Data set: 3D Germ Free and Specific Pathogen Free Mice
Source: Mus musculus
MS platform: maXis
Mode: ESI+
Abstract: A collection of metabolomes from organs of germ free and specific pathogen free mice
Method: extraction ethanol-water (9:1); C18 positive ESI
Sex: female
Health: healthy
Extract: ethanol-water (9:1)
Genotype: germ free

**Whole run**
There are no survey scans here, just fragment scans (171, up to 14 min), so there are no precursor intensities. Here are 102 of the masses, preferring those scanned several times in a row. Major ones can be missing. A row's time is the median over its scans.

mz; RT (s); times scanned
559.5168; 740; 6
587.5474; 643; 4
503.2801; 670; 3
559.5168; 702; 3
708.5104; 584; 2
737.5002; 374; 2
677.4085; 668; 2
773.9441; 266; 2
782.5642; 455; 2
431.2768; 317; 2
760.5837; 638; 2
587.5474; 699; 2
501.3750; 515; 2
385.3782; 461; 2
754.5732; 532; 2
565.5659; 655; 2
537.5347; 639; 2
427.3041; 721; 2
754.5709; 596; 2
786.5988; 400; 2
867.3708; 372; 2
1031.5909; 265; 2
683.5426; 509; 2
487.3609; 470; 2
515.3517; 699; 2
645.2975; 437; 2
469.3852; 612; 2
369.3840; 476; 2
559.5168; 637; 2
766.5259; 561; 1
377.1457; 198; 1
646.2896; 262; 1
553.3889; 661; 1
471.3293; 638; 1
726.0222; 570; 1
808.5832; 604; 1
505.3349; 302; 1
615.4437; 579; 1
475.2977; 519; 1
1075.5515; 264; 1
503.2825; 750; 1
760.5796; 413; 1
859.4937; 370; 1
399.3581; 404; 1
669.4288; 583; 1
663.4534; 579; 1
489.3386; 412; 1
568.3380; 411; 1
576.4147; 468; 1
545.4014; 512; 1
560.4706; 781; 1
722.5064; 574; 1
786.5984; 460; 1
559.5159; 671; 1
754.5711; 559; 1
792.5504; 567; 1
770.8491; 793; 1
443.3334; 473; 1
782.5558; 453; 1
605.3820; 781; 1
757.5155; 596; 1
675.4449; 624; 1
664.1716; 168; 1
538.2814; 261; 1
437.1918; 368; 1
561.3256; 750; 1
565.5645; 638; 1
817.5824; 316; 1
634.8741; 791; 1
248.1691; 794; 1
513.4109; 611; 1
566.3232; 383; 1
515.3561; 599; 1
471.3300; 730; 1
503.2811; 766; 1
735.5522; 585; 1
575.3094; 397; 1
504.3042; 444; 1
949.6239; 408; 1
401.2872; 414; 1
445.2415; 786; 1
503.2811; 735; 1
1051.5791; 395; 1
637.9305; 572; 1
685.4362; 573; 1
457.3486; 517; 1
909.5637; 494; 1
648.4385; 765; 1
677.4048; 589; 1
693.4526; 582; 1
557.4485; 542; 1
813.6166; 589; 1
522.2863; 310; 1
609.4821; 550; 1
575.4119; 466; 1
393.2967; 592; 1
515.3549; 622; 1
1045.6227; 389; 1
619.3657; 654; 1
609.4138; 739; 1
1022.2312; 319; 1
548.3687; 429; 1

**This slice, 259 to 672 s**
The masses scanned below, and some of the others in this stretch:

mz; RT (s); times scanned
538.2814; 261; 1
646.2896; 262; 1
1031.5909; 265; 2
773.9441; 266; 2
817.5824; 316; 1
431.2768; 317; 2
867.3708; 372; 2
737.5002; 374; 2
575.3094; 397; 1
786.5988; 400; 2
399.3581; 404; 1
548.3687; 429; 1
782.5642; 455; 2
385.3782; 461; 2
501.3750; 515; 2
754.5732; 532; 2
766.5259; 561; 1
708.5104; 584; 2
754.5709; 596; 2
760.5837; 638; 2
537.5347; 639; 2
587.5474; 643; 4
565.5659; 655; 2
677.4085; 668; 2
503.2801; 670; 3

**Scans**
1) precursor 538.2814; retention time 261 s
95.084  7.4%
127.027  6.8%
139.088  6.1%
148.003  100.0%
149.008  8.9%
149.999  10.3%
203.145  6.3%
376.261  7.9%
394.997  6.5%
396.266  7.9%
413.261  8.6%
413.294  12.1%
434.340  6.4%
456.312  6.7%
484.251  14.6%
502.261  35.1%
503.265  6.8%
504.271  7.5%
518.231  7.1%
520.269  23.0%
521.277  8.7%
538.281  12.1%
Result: C26H45NNaO7S+; most likely C26H45NO7S as [M+Na]+. No structure assigned. Confidence 0.94. Class: Steroids and steroid derivatives.
Fragment ions:
  149.999 = C5H5NNaOS+
  203.145 = C11H23OS+
  520.269 = C26H43NNaO6S+ (H2O lost)
  538.281 = C26H45NNaO7S+ (precursor)
Ranked candidates for C26H45NO7S [M+Na]+:
  taurohyocholic acid, CC(CCC(=O)NCCS(=O)(=O)O)C1CCC2C3C(O)C(O)C4CC(O)CCC4(C)C3CCC12C 0.08
  CC(CCC(=O)NCCS(=O)(=O)O)C1CCC2C3C(O)CC4CC(O)CCC4(C)C3(O)CCC12C 0.04
  other 0.88

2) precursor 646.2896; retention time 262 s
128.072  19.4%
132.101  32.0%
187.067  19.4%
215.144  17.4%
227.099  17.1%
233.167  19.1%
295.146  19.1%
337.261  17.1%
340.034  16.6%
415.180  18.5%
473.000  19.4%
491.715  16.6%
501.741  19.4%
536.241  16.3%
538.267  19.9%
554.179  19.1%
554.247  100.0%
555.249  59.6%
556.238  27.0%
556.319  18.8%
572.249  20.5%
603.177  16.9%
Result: No confident formula. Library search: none.

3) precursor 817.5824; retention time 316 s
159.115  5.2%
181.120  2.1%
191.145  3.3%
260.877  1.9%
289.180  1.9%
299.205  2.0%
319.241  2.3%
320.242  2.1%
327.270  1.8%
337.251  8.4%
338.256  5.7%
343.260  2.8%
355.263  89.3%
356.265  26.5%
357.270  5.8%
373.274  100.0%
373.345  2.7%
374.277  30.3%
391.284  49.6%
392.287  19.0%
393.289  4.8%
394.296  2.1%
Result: Ion formula C48H81O10+; adduct and structure open. Confidence 1.00. Class: Steroids and steroid derivatives.
Fragment ions:
  337.251 = C24H33O+
  355.263 = C24H35O2+
  373.274 = C24H37O3+
  391.284 = C24H39O4+

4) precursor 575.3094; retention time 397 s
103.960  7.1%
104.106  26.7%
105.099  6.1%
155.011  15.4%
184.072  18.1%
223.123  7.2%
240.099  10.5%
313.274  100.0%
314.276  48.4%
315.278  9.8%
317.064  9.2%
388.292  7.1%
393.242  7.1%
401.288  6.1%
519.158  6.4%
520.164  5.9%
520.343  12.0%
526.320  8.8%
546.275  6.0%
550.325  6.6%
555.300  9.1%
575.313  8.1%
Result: Fragments with one fitting formula: 104.106 C5H14NO+. Possible markers: 104.106 (choline). No confident formula. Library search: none.

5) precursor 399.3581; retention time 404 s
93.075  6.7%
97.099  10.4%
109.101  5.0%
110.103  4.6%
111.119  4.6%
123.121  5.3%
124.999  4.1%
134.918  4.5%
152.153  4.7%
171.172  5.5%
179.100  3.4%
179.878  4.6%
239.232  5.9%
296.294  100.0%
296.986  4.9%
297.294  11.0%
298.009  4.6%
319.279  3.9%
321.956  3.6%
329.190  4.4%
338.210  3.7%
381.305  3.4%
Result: C23H47N2O3+; most likely C23H46N2O3 as [M+H]+. No structure assigned. Confidence 0.97. Class: Carboxylic acids and derivatives.
Fragment ions:
  109.101 = C8H13+
  296.294 = C19H38NO+
Ranked candidates for C23H46N2O3 [M+H]+:
  pendecamaine, CCCCCCCCCCCCCCCC(=O)NCCC[N+](C)(C)CC(=O)[O-] 0.49
  other 0.51

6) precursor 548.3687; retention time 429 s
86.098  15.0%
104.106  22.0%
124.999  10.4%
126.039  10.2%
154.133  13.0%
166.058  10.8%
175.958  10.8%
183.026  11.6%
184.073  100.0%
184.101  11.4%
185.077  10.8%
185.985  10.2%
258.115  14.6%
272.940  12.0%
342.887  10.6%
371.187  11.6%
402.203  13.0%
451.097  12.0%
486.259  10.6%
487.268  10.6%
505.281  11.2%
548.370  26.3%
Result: [M+H]+ of LPC 20:2, C28H54NO7P (rule-based lipid annotation).
Fragment ions:
  124.999 = C2H6O4P+
  184.073 = C5H15NO4P+

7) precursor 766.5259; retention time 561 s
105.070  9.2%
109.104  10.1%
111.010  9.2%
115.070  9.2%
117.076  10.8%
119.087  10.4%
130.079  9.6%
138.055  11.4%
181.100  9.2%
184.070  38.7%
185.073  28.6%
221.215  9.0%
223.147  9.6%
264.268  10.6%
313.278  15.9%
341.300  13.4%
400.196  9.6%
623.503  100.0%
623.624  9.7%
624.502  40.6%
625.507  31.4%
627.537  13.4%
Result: Mass differences fit C2H8NO4P to 625.507. Fragments with one fitting formula: 138.055 C7H8NO2+, 105.070 C8H9+. No confident formula. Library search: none.

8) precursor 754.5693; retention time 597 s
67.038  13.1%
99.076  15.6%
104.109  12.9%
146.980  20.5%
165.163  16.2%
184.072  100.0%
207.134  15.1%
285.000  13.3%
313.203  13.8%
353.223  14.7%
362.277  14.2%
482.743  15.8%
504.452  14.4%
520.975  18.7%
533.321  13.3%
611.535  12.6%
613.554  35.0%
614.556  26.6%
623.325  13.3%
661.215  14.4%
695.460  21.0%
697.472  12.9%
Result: Ion formula probably C43H81NO7P+. A better scan would help confirm this.

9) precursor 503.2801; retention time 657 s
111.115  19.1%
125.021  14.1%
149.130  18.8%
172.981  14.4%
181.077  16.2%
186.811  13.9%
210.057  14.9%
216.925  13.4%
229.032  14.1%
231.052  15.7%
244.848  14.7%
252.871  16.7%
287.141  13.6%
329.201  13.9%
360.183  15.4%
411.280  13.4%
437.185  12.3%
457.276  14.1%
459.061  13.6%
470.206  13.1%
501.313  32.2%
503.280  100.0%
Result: Mass differences fit CH2O2 to 457.276. No confident formula. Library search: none.

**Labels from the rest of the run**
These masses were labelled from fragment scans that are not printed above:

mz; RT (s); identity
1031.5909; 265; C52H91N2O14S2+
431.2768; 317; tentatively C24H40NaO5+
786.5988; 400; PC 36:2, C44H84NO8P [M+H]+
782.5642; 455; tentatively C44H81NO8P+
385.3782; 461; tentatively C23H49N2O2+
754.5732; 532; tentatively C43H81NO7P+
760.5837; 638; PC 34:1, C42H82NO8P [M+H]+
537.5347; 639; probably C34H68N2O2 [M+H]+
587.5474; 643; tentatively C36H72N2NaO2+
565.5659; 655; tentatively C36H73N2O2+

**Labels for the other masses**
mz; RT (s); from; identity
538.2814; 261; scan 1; probably C26H45NO7S [M+Na]+
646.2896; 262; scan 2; unknown
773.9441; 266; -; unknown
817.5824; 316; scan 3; C48H81O10+
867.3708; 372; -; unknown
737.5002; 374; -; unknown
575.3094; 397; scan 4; unknown
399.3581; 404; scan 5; probably C23H46N2O3 [M+H]+
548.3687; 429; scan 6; LPC 20:2, C28H54NO7P [M+H]+
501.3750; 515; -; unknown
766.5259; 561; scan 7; unknown
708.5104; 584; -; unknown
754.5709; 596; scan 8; tentatively C43H81NO7P+
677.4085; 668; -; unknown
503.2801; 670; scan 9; unknown